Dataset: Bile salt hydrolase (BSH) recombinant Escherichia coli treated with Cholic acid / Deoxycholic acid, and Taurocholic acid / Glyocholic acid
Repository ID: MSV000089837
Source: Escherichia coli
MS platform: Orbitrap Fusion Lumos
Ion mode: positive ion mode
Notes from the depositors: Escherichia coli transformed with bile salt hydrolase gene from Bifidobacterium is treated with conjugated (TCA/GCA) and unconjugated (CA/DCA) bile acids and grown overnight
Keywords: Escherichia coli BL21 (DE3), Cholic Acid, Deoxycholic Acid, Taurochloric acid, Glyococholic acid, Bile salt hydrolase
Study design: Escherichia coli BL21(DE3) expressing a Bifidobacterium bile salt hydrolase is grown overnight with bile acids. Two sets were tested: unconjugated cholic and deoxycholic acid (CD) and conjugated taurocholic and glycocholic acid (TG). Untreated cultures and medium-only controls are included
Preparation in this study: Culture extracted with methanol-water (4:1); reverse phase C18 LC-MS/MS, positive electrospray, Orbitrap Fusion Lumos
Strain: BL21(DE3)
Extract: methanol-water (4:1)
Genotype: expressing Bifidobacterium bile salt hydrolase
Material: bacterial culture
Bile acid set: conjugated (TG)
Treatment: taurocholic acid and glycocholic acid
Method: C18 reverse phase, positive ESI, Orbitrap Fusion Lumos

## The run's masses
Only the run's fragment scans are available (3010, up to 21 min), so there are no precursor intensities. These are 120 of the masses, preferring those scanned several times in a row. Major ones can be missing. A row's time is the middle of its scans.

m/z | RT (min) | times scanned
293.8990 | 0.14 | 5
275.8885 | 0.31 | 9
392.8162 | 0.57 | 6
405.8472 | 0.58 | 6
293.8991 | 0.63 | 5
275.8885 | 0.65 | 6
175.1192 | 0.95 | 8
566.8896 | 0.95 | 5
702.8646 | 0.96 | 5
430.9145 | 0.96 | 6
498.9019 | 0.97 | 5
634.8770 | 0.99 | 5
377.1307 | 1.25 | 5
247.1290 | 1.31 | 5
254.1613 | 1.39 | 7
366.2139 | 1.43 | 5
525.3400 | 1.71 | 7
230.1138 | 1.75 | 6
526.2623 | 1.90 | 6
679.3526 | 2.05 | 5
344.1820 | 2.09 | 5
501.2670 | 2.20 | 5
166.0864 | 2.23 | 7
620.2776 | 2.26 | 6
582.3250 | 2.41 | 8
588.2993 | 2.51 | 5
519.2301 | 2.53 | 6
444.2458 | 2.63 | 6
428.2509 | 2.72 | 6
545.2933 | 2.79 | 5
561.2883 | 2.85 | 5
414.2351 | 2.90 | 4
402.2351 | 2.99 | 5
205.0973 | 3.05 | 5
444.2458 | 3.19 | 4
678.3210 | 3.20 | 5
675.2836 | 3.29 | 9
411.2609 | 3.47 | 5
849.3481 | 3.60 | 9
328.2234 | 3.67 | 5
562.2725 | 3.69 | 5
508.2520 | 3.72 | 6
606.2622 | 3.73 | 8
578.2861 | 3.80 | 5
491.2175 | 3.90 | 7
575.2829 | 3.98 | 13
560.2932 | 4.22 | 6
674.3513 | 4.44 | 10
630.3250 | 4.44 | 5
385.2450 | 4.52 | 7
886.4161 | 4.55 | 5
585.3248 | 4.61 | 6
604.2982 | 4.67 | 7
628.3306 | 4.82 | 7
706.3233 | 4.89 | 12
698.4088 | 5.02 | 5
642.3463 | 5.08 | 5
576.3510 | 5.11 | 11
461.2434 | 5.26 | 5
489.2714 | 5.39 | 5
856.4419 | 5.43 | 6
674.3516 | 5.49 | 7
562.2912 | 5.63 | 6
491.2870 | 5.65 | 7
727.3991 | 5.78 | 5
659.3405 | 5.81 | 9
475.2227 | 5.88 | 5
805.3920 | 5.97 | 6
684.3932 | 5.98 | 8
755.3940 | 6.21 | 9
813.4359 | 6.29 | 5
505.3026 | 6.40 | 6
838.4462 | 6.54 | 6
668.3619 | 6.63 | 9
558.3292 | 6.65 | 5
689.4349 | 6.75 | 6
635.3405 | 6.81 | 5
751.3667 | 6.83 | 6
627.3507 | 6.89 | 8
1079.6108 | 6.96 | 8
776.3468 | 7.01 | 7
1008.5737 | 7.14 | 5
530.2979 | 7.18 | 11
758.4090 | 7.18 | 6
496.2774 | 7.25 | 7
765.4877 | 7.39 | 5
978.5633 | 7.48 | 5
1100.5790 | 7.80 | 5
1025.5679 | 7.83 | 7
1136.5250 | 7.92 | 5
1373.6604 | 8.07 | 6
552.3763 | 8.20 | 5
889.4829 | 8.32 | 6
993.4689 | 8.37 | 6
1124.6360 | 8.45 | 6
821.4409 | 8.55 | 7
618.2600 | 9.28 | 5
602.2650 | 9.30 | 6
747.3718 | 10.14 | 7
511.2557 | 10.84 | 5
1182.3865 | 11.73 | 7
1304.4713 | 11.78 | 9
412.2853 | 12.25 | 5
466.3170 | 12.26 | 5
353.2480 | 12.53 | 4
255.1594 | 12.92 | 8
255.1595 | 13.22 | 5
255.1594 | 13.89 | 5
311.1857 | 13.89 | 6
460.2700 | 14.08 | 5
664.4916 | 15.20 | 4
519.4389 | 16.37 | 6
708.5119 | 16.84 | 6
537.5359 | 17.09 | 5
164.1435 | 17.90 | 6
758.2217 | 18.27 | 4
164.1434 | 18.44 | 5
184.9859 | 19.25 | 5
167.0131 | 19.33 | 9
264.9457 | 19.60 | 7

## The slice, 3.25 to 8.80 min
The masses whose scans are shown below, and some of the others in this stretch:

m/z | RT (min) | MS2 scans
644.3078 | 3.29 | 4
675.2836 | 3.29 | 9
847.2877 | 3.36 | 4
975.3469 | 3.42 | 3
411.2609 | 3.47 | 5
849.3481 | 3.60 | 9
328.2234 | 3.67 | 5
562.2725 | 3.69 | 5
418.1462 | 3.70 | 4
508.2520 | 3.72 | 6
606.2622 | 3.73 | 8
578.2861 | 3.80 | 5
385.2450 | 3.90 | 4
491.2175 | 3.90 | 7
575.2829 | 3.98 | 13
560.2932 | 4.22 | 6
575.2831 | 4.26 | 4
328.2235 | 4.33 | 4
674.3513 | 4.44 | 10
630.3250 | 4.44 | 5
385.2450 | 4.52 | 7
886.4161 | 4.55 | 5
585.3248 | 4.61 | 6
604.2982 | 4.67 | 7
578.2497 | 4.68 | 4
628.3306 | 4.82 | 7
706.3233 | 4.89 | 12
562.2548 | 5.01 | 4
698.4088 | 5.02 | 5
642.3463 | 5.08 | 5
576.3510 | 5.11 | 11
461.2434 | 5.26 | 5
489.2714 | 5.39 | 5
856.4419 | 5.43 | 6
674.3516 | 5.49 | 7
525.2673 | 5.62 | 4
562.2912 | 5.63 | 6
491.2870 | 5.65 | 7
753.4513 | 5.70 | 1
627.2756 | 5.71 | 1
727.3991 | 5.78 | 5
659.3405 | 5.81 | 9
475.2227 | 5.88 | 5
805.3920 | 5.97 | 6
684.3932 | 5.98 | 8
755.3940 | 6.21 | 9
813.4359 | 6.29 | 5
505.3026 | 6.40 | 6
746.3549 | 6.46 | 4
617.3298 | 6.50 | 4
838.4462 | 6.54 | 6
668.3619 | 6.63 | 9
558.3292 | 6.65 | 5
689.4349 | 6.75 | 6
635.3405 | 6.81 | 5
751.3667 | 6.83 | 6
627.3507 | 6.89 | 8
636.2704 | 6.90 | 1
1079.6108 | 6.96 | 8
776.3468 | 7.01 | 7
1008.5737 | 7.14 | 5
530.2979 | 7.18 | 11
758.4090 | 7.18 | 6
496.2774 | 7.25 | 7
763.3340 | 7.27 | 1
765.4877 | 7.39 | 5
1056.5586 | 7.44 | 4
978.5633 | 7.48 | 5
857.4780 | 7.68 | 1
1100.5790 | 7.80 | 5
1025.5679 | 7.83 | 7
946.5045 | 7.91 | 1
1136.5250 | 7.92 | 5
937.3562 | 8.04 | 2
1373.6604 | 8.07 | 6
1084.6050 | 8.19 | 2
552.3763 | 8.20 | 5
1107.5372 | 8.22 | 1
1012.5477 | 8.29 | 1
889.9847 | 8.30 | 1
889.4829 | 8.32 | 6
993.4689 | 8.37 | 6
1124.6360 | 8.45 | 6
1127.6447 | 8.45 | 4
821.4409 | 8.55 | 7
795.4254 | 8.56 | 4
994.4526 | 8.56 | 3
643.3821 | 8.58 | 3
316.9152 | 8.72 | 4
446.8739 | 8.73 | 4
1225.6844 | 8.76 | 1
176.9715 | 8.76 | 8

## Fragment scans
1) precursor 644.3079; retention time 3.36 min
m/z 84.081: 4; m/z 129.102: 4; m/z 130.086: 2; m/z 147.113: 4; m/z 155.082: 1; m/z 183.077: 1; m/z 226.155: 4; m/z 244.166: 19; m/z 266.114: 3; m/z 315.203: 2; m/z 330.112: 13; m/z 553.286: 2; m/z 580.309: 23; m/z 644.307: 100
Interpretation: Tentative composition C27H46N7O9S+.
Annotated peaks:
- 84.081 C5H10N+
- 129.102 C6H13N2O+
- 130.086 C6H12NO2+
- 147.113 C6H15N2O2+
- 155.082 C7H11N2O2+
- 183.077 C8H11N2O3+
- 226.155 C11H20N3O2+
- 244.166 C11H22N3O3+
- 266.114 C12H16N3O4+
- 315.203 C14H27N4O4+
- 553.286 C26H41N4O9+ loss of CH5N3S
- 580.309 C26H42N7O8+ loss of CH4OS
- 644.307 C27H46N7O9S+ (precursor)

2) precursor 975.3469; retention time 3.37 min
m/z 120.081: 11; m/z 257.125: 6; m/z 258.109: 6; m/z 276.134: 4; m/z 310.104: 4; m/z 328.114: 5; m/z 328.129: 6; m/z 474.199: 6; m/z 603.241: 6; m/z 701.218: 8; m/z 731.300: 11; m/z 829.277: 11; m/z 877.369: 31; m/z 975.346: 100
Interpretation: Mass differences fit H3PO4 to 877.369. Fragments with one fitting formula: 120.081 C8H10N+.

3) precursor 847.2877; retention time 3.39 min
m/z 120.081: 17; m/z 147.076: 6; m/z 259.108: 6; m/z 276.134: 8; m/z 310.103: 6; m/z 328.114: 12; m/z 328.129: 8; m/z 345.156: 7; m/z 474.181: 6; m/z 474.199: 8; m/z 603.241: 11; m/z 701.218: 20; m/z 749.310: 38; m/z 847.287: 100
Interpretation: Ion C32H48N8O17P+, likely [M+H]+ of C32H47N8O17P; structure open. Likely class: Polypeptides.
Chance of each structure for C32H47N8O17P [M+H]+:
- NC(=O)CCC(NC(=O)C(CCC(=O)O)NC(=O)C(CCC(=O)O)NC(=O)C(COP(=O)(O)O)NC(=O)C(CCC(N)=O)NC(=O)C(N)Cc1ccccc1)C(=O)O (in silico) 0.14
- not listed 0.86
Annotated peaks:
- 120.081 C8H10N+
- 147.076 C5H11N2O3+
- 259.108 C14H15N2O3+
- 276.134 C14H18N3O3+
- 328.114 C13H18N3O7+
- 328.129 C17H18N3O4+
- 345.156 C17H21N4O4+
- 749.310 C32H45N8O13+ loss of H3PO4
- 847.287 C32H48N8O17P+ (precursor)

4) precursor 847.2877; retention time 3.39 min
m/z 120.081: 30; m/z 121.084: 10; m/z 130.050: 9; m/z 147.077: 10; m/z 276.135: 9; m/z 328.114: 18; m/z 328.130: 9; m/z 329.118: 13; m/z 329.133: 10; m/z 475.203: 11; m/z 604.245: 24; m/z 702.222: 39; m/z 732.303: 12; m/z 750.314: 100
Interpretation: Tentative composition C32H48N8O17P+. A better scan would help confirm this.

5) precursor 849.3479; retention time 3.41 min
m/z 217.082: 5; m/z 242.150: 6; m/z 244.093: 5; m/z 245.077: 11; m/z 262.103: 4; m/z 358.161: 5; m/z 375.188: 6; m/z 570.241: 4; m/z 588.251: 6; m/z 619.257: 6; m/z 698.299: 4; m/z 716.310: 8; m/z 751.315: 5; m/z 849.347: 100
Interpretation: Ion C33H53N8O18+, likely [M+H]+ of C33H52N8O18; structure open. Likely class: Carboxylic acids and derivatives. A better scan would help confirm this.
Annotated peaks:
- 217.082 C8H13N2O5+
- 242.150 C11H20N3O3+
- 244.093 C9H14N3O5+
- 245.077 C9H13N2O6+
- 262.103 C9H16N3O6+
- 570.241 C24H36N5O11+
- 588.251 C24H38N5O12+
- 849.347 C33H53N8O18+ (precursor)

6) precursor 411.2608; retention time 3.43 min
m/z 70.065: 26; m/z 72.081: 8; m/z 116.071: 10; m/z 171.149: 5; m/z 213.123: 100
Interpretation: Likely CC(C)C(N)C(=O)NC(C(=O)N1CCCC1C(=O)N1CCCC1C(=O)O)C(C)C or a close isomer (C20H34N4O5, [M+H]+). Likely class: Polypeptides.
Annotated peaks:
- 70.065 C4H8N+
- 72.081 C4H10N+
- 116.071 C5H10NO2+
- 171.149 C9H19N2O+
- 213.123 C10H17N2O3+

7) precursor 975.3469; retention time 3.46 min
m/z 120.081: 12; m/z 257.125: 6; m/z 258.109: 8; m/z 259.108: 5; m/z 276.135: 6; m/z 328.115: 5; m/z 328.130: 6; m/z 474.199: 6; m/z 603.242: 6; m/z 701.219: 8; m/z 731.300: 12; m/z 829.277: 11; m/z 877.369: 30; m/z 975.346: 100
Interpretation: Mass differences fit H3PO4 to 877.369. Fragments with one fitting formula: 120.081 C8H10N+.

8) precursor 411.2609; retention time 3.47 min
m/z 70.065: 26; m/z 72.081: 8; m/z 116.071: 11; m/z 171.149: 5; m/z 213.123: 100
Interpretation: Likely CC(C)C(N)C(=O)NC(C(=O)N1CCCC1C(=O)N1CCCC1C(=O)O)C(C)C or a close isomer (C20H34N4O5, [M+H]+). Likely class: Polypeptides.
Annotated peaks:
- 70.065 C4H8N+
- 72.081 C4H10N+
- 116.071 C5H10NO2+
- 171.149 C9H19N2O+
- 213.123 C10H17N2O3+

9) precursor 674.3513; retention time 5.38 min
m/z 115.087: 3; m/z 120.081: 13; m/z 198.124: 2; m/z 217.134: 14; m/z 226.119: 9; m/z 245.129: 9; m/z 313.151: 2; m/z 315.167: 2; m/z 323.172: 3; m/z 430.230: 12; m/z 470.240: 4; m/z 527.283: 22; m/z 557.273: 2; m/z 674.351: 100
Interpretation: Likely CC(C)C(NC(=O)C(CO)NC(=O)C(CCC(N)=O)NC(=O)C1CCCN1C(=O)C1CCCN1C(=O)C(N)Cc1ccccc1)C(=O)O or a close isomer (C32H47N7O9, [M+H]+). Likely class: Polypeptides.
Annotated peaks:
- 115.087 C5H11N2O+
- 120.081 C8H10N+
- 198.124 C9H16N3O2+
- 217.134 C13H17N2O+
- 226.119 C10H16N3O3+
- 245.129 C14H17N2O2+
- 313.151 C13H21N4O5+
- 315.167 C13H23N4O5+
- 323.172 C15H23N4O4+
- 430.230 C18H32N5O7+
- 470.240 C24H32N5O5+
- 527.283 C23H39N6O8+
- 674.351 C32H48N7O9+ (precursor)

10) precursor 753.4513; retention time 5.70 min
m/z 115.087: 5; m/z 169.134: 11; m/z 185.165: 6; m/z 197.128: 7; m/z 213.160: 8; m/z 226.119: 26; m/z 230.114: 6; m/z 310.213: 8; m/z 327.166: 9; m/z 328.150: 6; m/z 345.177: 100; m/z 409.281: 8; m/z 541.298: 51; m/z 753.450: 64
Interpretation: Ion C35H61N8O10+, likely [M+H]+ of C35H60N8O10; structure open.
Chance of each structure for C35H60N8O10 [M+H]+:
- CC(C)CC(NC(=O)C(N)C(C)C)C(=O)N1CCCC1C(=O)NC(C(=O)N1CCCC1C(=O)NC(CCC(N)=O)C(=O)NC(C(=O)O)C(C)O)C(C)C (in silico) 0.06
- CCC(C)C(NC(=O)C(N)C(C)C)C(=O)N1CCCC1C(=O)NC(C(=O)N1CCCC1C(=O)NC(CCC(N)=O)C(=O)NC(C(=O)O)C(C)O)C(C)C (in silico) 0.04
- not listed 0.90
Annotated peaks:
- 115.087 C5H11N2O+
- 169.134 C9H17N2O+
- 185.165 C10H21N2O+
- 197.128 C10H17N2O2+
- 213.160 C11H21N2O2+
- 226.119 C10H16N3O3+
- 230.114 C9H16N3O4+
- 310.213 C16H28N3O3+
- 327.166 C14H23N4O5+
- 328.150 C14H22N3O6+
- 541.298 C24H41N6O8+
- 753.450 C35H61N8O10+ (precursor)

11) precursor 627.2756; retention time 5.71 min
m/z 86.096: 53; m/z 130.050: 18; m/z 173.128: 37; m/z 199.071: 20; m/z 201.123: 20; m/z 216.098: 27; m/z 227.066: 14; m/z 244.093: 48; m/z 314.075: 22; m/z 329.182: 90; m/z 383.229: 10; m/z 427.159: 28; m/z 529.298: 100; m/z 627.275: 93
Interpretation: Ion C23H44N6O12P+, likely [M+H]+ of C23H43N6O12P; structure open.
Annotated peaks:
- 86.096 C5H12N+
- 130.050 C5H8NO3+
- 173.128 C8H17N2O2+
- 199.071 C8H11N2O4+
- 201.123 C9H17N2O3+
- 216.098 C8H14N3O4+
- 227.066 C9H11N2O5+
- 244.093 C9H14N3O5+
- 314.075 C8H17N3O8P+
- 329.182 C14H25N4O5+
- 383.229 C18H31N4O5+
- 529.298 C23H41N6O8+ loss of H3PO4
- 627.275 C23H44N6O12P+ (precursor)

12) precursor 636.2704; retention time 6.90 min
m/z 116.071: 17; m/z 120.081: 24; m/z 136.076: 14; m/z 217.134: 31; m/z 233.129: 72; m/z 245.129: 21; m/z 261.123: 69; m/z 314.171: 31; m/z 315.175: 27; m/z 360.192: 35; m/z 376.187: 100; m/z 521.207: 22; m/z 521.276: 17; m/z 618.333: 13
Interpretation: Fragments with one fitting formula: 136.076 C8H10NO+, 120.081 C8H10N+, 116.071 C5H10NO2+. Tentative formulas, best first: C37H38N3O7+ 0.08.

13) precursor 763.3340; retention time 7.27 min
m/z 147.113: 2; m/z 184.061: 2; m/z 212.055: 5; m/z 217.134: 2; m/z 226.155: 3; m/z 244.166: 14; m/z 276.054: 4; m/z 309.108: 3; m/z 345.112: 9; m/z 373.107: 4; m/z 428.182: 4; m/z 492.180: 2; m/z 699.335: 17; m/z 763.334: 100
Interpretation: Tentative composition C35H51N6O11S+.
Annotated peaks:
- 147.113 C6H15N2O2+
- 184.061 C8H10NO4+
- 212.055 C9H10NO5+
- 217.134 C13H17N2O+
- 226.155 C11H20N3O2+
- 244.166 C11H22N3O3+
- 309.108 C14H17N2O6+
- 492.180 C23H30N3O7S+
- 699.335 C34H47N6O10+ loss of CH4OS
- 763.334 C35H51N6O11S+ (precursor)

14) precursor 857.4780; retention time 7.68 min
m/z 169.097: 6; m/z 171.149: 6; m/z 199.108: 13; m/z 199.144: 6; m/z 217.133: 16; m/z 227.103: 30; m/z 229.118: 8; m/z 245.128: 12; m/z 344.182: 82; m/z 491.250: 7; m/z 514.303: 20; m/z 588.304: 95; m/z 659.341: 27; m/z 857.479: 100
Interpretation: Tentative composition C42H65N8O11+.
Chance of each structure for C42H64N8O11 [M+H]+:
- CC(NC(=O)C(NC(=O)C(N)C(C)C)C(C)C)C(=O)N1CCCC1C(=O)NC(Cc1ccccc1)C(=O)N1CCCC1C(=O)NC(CCC(=O)O)C(=O)NC(C(=O)O)C(C)C (in silico) 0.11
- not listed 0.89
Annotated peaks:
- 169.097 C8H13N2O2+
- 171.149 C9H19N2O+
- 199.108 C9H15N2O3+
- 199.144 C10H19N2O2+
- 217.133 C13H17N2O+
- 227.103 C10H15N2O4+
- 229.118 C10H17N2O4+
- 245.128 C14H17N2O2+
- 514.303 C27H40N5O5+
- 857.479 C42H65N8O11+ (precursor)

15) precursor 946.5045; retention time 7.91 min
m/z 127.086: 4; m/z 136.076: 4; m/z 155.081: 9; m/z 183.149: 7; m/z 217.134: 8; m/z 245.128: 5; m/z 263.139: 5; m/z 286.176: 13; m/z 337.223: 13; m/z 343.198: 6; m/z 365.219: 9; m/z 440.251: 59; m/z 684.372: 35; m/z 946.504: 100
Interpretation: Ion C48H68N9O11+, likely [M+H]+ of C48H67N9O11; structure open.
Annotated peaks:
- 127.086 C6H11N2O+
- 136.076 C8H10NO+
- 155.081 C7H11N2O2+
- 183.149 C10H19N2O+
- 217.134 C13H17N2O+
- 245.128 C14H17N2O2+
- 263.139 C14H19N2O3+
- 286.176 C13H24N3O4+
- 337.223 C17H29N4O3+
- 343.198 C15H27N4O5+
- 684.372 C34H50N7O8+
- 946.504 C48H68N9O11+ (precursor)

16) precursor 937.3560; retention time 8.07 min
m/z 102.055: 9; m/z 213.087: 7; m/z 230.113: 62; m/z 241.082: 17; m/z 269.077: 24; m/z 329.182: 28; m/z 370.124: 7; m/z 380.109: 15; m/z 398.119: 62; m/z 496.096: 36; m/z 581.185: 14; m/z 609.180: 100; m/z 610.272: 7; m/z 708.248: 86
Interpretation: Fragments with one fitting formula: 102.055 C4H8NO2+.

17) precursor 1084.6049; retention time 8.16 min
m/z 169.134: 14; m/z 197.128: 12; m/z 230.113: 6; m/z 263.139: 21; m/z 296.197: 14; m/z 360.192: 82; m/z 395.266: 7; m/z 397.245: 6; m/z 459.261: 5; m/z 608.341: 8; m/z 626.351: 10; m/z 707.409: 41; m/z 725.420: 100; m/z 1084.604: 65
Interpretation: Tentatively CC(C)C(NC(=O)C(NC(=O)C1CCCN1C(=O)C(NC(=O)C(CCC(N)=O)NC(=O)C(N)C(C)O)C(C)O)C(C)C)C(=O)NC(C(=O)N1CCCC1C(=O)N1CCCC1C(=O)NC(Cc1ccccc1)C(=O)O)C(C)C or a related isomer (C52H81N11O14, [M+H]+). Likely class: Carboxylic acids and derivatives.
Chance of each structure for C52H81N11O14 [M+H]+:
- CC(C)C(NC(=O)C(NC(=O)C1CCCN1C(=O)C(NC(=O)C(CCC(N)=O)NC(=O)C(N)C(C)O)C(C)O)C(C)C)C(=O)NC(C(=O)N1CCCC1C(=O)N1CCCC1C(=O)NC(Cc1ccccc1)C(=O)O)C(C)C 0.15
- not listed 0.85
Annotated peaks:
- 169.134 C9H17N2O+
- 197.128 C10H17N2O2+
- 230.113 C9H16N3O4+
- 263.139 C14H19N2O3+
- 296.197 C15H26N3O3+
- 1084.604 C52H82N11O14+ (precursor)

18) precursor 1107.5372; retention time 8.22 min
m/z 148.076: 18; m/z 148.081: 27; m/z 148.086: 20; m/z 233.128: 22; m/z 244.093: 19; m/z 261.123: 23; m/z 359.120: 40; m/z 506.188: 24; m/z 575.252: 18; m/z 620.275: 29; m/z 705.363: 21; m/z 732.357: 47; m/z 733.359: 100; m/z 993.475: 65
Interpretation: No confident match or formula.

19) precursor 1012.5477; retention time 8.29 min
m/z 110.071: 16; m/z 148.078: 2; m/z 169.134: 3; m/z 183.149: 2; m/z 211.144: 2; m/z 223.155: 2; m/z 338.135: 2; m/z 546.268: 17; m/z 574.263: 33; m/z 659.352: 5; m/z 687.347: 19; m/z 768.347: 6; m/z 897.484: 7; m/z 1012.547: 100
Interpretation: Ion C48H74N11O13+, likely [M+H]+ of C48H73N11O13; structure open.
Annotated peaks:
- 110.071 C5H8N3+
- 169.134 C9H17N2O+
- 183.149 C10H19N2O+
- 211.144 C11H19N2O2+
- 223.155 C11H19N4O+
- 1012.547 C48H74N11O13+ (precursor)

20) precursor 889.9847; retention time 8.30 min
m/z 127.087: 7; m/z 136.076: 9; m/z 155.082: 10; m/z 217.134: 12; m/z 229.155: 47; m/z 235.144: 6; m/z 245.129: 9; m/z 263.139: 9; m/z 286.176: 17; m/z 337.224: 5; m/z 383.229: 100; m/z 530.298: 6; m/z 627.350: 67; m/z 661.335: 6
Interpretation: Fragments with one fitting formula: 155.082 C7H11N2O2+, 136.076 C8H10NO+, 127.087 C6H11N2O+.

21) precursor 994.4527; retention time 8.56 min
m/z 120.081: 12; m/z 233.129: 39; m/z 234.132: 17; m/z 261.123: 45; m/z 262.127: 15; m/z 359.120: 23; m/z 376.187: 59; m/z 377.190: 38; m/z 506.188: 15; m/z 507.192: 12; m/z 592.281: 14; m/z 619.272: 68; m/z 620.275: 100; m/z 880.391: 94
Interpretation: Ion C47H64N9O15+, likely [M+H]+ of C47H63N9O15; structure open. A better scan would help confirm this.
Annotated peaks:
- 120.081 C8H10N+
- 233.129 C13H17N2O2+
- 261.123 C14H17N2O3+
- 377.190 C28H25O+

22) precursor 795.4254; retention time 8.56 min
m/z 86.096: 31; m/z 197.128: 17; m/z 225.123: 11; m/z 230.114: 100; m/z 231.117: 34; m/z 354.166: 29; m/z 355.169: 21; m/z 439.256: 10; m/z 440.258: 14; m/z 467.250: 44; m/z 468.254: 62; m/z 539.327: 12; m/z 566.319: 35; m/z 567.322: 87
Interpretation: Ion C36H59N8O12+, likely [M+H]+ of C36H58N8O12; structure open.
Annotated peaks:
- 86.096 C5H12N+
- 197.128 C10H17N2O2+
- 225.123 C11H17N2O3+
- 230.114 C9H16N3O4+
- 566.319 C27H44N5O8+

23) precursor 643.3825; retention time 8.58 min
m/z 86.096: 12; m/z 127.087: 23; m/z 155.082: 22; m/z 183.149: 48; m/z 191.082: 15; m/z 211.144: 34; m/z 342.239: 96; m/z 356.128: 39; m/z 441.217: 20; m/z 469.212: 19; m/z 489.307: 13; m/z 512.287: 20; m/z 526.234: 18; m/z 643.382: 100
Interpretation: Tentatively CCC(C)C(NC(=O)C1CCCN1C(=O)C(Cc1ccccc1)NC(=O)C1CCCN1C(=O)CN)C(=O)NC(CC(C)C)C(=O)O or a related isomer (C33H50N6O7, [M+H]+). Likely class: Polypeptides.
Chance of each structure for C33H50N6O7 [M+H]+:
- CCC(C)C(NC(=O)C1CCCN1C(=O)C(Cc1ccccc1)NC(=O)C1CCCN1C(=O)CN)C(=O)NC(CC(C)C)C(=O)O 0.18
- CCC(C)C(NC(=O)C(NC(=O)C1CCCN1C(=O)C(Cc1ccccc1)NC(=O)C1CCCN1C(=O)CN)C(C)CC)C(=O)O 0.10
- CC(C)CC(NC(=O)C(CC(C)C)NC(=O)C1CCCN1C(=O)C(Cc1ccccc1)NC(=O)C1CCCN1C(=O)CN)C(=O)O (in silico) 0.03
- not listed 0.69
Annotated peaks:
- 86.096 C5H12N+
- 127.087 C6H11N2O+
- 155.082 C7H11N2O2+
- 183.149 C10H19N2O+
- 191.082 C10H11N2O2+
- 211.144 C11H19N2O2+
- 342.239 C17H32N3O4+
- 489.307 C26H41N4O5+
- 512.287 C27H38N5O5+
- 643.382 C33H51N6O7+ (precursor)

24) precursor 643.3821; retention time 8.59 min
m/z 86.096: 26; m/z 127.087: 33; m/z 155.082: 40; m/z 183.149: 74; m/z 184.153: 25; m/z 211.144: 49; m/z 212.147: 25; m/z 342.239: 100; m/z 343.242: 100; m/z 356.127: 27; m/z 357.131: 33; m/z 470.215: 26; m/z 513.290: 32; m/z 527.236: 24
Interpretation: Tentatively CCC(C)C(NC(=O)C1CCCN1C(=O)C(Cc1ccccc1)NC(=O)C1CCCN1C(=O)CN)C(=O)NC(CC(C)C)C(=O)O or a related isomer (C33H50N6O7, [M+H]+). Likely class: Polypeptides.
Chance of each structure for C33H50N6O7 [M+H]+:
- CCC(C)C(NC(=O)C1CCCN1C(=O)C(Cc1ccccc1)NC(=O)C1CCCN1C(=O)CN)C(=O)NC(CC(C)C)C(=O)O 0.15
- CCC(C)C(NC(=O)C(NC(=O)C1CCCN1C(=O)C(Cc1ccccc1)NC(=O)C1CCCN1C(=O)CN)C(C)CC)C(=O)O 0.08
- CC(C)CC(NC(=O)C(CC(C)C)NC(=O)C1CCCN1C(=O)C(Cc1ccccc1)NC(=O)C1CCCN1C(=O)CN)C(=O)O (in silico) 0.03
- not listed 0.74
Annotated peaks:
- 86.096 C5H12N+
- 127.087 C6H11N2O+
- 155.082 C7H11N2O2+
- 183.149 C10H19N2O+
- 211.144 C11H19N2O2+
- 342.239 C17H32N3O4+
- 343.242 C26H31+
- 357.131 C16H17N6O4+
- 470.215 C24H30N4O6+•
- 527.236 C26H33N5O7+•

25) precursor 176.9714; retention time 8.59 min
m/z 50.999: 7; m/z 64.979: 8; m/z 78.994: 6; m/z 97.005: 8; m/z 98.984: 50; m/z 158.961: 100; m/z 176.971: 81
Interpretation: [M+H]+ of CH6O6P2; best candidate, uncertain: Medronic acid, O=P(O)(O)CP(=O)(O)O. Likely class: Organic phosphonic acids and derivatives.
Chance of each structure for CH6O6P2 [M+H]+:
- Medronic acid, O=P(O)(O)CP(=O)(O)O 0.65
- not listed 0.35
Annotated peaks:
- 97.005 CH6O3P+ loss of HPO3
- 158.961 CH5O5P2+ loss of H2O
- 176.971 CH7O6P2+ (precursor)

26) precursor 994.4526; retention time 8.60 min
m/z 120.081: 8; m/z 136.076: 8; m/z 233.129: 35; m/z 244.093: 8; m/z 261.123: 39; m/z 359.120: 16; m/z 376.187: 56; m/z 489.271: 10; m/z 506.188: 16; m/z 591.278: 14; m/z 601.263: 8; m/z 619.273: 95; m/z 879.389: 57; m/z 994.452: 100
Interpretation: Ion C47H64N9O15+, likely [M+H]+ of C47H63N9O15; structure open.
Annotated peaks:
- 120.081 C8H10N+
- 136.076 C8H10NO+
- 233.129 C13H17N2O2+
- 244.093 C9H14N3O5+
- 261.123 C14H17N2O3+
- 619.273 C28H39N6O10+
- 994.452 C47H64N9O15+ (precursor)

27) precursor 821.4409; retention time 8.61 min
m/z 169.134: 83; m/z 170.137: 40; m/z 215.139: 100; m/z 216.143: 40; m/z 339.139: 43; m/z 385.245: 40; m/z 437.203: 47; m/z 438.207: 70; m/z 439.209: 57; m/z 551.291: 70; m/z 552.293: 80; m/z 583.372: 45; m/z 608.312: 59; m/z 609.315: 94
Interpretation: Tentative composition C38H61N8O12+.
Chance of each structure for C38H60N8O12 [M+H]+:
- CC(C)CC(NC(=O)C(NC(=O)C1CCCN1C(=O)C(CCC(=O)O)NC(=O)C1CCC(=O)N1)C(C)C)C(=O)NCC(=O)N1CCCC1C(=O)NC(C(=O)O)C(C)C (in silico) 0.13
- not listed 0.87
Annotated peaks:
- 169.134 C9H17N2O+
- 215.139 C10H19N2O3+
- 438.207 C29H28NO3+
- 439.209 C22H27N6O4+
- 552.293 C28H38N7O5+
- 583.372 C30H47N8O4+

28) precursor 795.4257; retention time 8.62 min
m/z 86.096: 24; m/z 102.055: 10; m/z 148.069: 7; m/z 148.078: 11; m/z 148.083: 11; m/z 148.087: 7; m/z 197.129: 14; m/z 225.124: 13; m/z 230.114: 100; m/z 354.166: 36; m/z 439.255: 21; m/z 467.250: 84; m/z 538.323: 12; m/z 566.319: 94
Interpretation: Ion C36H59N8O12+, likely [M+H]+ of C36H58N8O12; structure open.
Annotated peaks:
- 86.096 C5H12N+
- 102.055 C4H8NO2+
- 197.129 C10H17N2O2+
- 225.124 C11H17N2O3+
- 230.114 C9H16N3O4+
- 566.319 C27H44N5O8+

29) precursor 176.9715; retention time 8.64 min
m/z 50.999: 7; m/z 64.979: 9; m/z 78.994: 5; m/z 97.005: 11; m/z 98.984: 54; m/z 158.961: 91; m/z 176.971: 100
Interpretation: [M+H]+ of CH6O6P2; best candidate, uncertain: Medronic acid, O=P(O)(O)CP(=O)(O)O. Likely class: Organic phosphonic acids and derivatives.
Chance of each structure for CH6O6P2 [M+H]+:
- Medronic acid, O=P(O)(O)CP(=O)(O)O 0.65
- not listed 0.35
Annotated peaks:
- 97.005 CH6O3P+ loss of HPO3
- 158.961 CH5O5P2+ loss of H2O
- 176.971 CH7O6P2+ (precursor)

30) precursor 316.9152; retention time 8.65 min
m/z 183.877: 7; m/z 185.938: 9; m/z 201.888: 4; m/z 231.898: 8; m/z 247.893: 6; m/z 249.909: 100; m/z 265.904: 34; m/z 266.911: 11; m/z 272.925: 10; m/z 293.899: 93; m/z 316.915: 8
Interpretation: Likely inorganic or metal-containing ion.

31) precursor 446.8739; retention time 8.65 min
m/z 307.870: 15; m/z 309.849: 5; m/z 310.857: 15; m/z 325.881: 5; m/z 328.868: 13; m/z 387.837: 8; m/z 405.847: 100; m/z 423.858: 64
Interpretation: Likely inorganic or metal-containing ion.

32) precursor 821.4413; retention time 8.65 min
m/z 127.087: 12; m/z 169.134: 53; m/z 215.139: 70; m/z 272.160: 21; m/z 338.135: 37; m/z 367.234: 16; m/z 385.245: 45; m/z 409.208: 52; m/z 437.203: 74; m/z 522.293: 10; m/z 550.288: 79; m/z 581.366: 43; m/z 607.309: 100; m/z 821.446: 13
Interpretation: Ion C38H61N8O12+, likely [M+H]+ of C38H60N8O12; structure open.
Chance of each structure for C38H60N8O12 [M+H]+:
- CC(C)CC(NC(=O)C(NC(=O)C1CCCN1C(=O)C(CCC(=O)O)NC(=O)C1CCC(=O)N1)C(C)C)C(=O)NCC(=O)N1CCCC1C(=O)NC(C(=O)O)C(C)C (in silico) 0.20
- not listed 0.80
Annotated peaks:
- 127.087 C6H11N2O+
- 169.134 C9H17N2O+
- 215.139 C10H19N2O3+
- 272.160 C12H22N3O4+
- 338.135 C15H20N3O6+
- 522.293 C25H40N5O7+
- 550.288 C26H40N5O8+
- 581.366 C28H49N6O7+
- 607.309 C28H43N6O9+
- 821.446 C38H61N8O12+ (precursor)

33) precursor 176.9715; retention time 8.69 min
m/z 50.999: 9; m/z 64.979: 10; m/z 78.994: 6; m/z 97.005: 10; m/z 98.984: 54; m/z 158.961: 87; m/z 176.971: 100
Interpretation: [M+H]+ of CH6O6P2; best candidate, uncertain: Medronic acid, O=P(O)(O)CP(=O)(O)O. Likely class: Organic phosphonic acids and derivatives.
Chance of each structure for CH6O6P2 [M+H]+:
- Medronic acid, O=P(O)(O)CP(=O)(O)O 0.65
- not listed 0.35
Annotated peaks:
- 97.005 CH6O3P+ loss of HPO3
- 158.961 CH5O5P2+ loss of H2O
- 176.971 CH7O6P2+ (precursor)

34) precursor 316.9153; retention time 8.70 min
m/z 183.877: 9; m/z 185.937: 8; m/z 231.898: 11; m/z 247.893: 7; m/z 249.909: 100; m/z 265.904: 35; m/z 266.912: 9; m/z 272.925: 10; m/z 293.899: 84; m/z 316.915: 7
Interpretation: Likely inorganic or metal-containing ion.

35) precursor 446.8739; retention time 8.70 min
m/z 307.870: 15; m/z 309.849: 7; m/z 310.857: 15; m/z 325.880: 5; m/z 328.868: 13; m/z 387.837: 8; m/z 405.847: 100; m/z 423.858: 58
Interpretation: Likely inorganic or metal-containing ion.

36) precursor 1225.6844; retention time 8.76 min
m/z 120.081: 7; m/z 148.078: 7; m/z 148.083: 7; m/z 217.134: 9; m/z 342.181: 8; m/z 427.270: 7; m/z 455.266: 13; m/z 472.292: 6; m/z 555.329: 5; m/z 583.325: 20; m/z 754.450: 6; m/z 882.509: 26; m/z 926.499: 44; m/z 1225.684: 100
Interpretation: Fragments with one fitting formula: 120.081 C8H10N+.

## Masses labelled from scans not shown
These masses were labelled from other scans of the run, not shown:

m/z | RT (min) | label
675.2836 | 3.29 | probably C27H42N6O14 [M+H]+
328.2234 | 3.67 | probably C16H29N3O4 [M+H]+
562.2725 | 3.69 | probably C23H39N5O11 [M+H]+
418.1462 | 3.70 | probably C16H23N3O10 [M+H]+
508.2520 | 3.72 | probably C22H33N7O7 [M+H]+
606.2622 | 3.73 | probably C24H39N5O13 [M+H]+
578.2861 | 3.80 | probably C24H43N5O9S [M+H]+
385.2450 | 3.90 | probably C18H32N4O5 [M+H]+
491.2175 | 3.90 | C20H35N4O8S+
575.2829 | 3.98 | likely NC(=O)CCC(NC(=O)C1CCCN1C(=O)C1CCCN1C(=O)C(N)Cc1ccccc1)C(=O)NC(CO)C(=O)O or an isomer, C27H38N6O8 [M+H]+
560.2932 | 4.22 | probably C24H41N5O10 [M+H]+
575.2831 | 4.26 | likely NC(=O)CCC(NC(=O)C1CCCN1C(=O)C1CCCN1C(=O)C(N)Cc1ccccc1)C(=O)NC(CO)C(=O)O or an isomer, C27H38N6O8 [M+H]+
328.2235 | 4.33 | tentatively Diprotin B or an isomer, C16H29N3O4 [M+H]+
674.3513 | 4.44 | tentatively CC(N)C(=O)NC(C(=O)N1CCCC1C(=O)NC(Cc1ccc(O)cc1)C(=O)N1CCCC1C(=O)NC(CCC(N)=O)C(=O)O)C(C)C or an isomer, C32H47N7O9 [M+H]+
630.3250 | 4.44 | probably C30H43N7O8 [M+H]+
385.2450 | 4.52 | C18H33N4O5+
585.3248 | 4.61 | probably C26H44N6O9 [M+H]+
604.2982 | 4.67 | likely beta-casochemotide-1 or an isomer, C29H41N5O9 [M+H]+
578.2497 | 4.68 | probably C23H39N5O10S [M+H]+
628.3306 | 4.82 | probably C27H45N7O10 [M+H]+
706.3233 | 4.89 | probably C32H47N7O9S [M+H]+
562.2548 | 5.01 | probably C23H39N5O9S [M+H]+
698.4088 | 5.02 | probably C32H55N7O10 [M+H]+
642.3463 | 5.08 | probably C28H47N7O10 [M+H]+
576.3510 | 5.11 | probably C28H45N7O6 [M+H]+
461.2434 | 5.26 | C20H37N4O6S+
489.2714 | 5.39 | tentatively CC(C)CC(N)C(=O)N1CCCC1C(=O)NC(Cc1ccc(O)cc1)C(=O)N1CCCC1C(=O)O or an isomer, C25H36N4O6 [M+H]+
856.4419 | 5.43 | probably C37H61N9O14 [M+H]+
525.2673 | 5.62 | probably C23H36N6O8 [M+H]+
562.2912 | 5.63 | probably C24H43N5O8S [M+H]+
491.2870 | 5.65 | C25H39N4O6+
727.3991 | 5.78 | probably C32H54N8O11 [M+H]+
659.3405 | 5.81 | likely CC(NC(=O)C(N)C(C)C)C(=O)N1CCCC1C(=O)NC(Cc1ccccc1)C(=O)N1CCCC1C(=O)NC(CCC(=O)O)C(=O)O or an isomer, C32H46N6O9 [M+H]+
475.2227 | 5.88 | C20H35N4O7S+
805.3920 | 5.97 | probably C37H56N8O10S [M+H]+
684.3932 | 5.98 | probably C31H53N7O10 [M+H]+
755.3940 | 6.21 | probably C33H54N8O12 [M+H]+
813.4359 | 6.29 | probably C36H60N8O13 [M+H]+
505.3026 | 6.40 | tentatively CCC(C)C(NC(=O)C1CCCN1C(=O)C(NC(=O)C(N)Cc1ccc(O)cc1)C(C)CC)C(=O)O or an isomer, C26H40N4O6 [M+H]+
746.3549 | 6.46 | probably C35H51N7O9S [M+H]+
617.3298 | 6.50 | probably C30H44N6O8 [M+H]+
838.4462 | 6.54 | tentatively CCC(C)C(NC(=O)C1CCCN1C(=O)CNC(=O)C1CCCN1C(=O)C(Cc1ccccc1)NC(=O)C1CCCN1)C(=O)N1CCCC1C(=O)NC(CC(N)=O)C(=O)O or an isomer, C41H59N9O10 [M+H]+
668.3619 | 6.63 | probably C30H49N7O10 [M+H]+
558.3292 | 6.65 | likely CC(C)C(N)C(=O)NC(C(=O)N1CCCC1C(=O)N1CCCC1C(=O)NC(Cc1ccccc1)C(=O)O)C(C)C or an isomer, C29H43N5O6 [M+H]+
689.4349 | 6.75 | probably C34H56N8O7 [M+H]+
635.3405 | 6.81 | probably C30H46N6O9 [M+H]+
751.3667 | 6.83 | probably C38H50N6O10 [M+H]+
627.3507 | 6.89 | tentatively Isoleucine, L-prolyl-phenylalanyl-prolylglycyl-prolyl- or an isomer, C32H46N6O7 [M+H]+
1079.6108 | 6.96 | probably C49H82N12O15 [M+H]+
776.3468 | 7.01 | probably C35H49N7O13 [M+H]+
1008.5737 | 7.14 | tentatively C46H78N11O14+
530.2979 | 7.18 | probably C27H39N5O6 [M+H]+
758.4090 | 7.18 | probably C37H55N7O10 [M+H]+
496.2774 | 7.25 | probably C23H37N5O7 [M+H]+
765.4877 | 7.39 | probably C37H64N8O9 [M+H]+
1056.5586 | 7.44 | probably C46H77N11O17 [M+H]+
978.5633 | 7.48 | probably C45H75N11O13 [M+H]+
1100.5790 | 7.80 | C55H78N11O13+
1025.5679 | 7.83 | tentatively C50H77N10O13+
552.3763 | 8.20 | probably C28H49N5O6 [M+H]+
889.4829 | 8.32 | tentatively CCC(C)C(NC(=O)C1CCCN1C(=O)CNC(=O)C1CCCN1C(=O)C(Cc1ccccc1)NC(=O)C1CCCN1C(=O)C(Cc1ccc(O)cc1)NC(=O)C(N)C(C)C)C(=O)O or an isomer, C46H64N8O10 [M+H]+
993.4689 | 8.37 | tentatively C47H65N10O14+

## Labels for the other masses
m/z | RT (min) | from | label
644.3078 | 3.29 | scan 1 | tentatively C27H46N7O9S+
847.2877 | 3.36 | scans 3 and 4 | probably C32H47N8O17P [M+H]+
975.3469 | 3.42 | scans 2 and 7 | unlabelled
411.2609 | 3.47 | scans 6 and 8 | likely CC(C)C(N)C(=O)NC(C(=O)N1CCCC1C(=O)N1CCCC1C(=O)O)C(C)C or an isomer, C20H34N4O5 [M+H]+
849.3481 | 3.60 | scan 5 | probably C33H52N8O18 [M+H]+
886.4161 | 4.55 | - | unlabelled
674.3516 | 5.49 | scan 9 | likely CC(C)C(NC(=O)C(CO)NC(=O)C(CCC(N)=O)NC(=O)C1CCCN1C(=O)C1CCCN1C(=O)C(N)Cc1ccccc1)C(=O)O or an isomer, C32H47N7O9 [M+H]+
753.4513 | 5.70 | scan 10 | probably C35H60N8O10 [M+H]+
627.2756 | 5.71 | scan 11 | probably C23H43N6O12P [M+H]+
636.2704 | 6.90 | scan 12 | unlabelled
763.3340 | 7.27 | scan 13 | tentatively C35H51N6O11S+
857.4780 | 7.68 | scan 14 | tentatively C42H65N8O11+
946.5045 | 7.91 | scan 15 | probably C48H67N9O11 [M+H]+
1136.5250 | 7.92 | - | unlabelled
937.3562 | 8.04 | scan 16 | unlabelled
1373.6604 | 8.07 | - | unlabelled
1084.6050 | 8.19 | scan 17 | tentatively CC(C)C(NC(=O)C(NC(=O)C1CCCN1C(=O)C(NC(=O)C(CCC(N)=O)NC(=O)C(N)C(C)O)C(C)O)C(C)C)C(=O)NC(C(=O)N1CCCC1C(=O)N1CCCC1C(=O)NC(Cc1ccccc1)C(=O)O)C(C)C or an isomer, C52H81N11O14 [M+H]+
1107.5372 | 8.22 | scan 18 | unlabelled
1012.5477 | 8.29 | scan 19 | probably C48H73N11O13 [M+H]+
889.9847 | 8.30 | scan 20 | unlabelled
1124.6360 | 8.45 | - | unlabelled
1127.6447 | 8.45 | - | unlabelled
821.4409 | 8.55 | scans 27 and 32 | probably C38H60N8O12 [M+H]+
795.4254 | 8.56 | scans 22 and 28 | probably C36H58N8O12 [M+H]+
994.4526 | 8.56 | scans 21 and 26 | probably C47H63N9O15 [M+H]+
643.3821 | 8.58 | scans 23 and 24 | tentatively CCC(C)C(NC(=O)C1CCCN1C(=O)C(Cc1ccccc1)NC(=O)C1CCCN1C(=O)CN)C(=O)NC(CC(C)C)C(=O)O or an isomer, C33H50N6O7 [M+H]+
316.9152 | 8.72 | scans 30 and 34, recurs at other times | probably an inorganic or metal-containing ion (perhaps background, or a peak's tail)
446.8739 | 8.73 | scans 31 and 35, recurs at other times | probably an inorganic or metal-containing ion (perhaps background, or a peak's tail)
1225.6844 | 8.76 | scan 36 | unlabelled
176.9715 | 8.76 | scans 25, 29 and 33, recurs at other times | tentatively Medronic acid, CH6O6P2 [M+H]+ (perhaps background, or a peak's tail)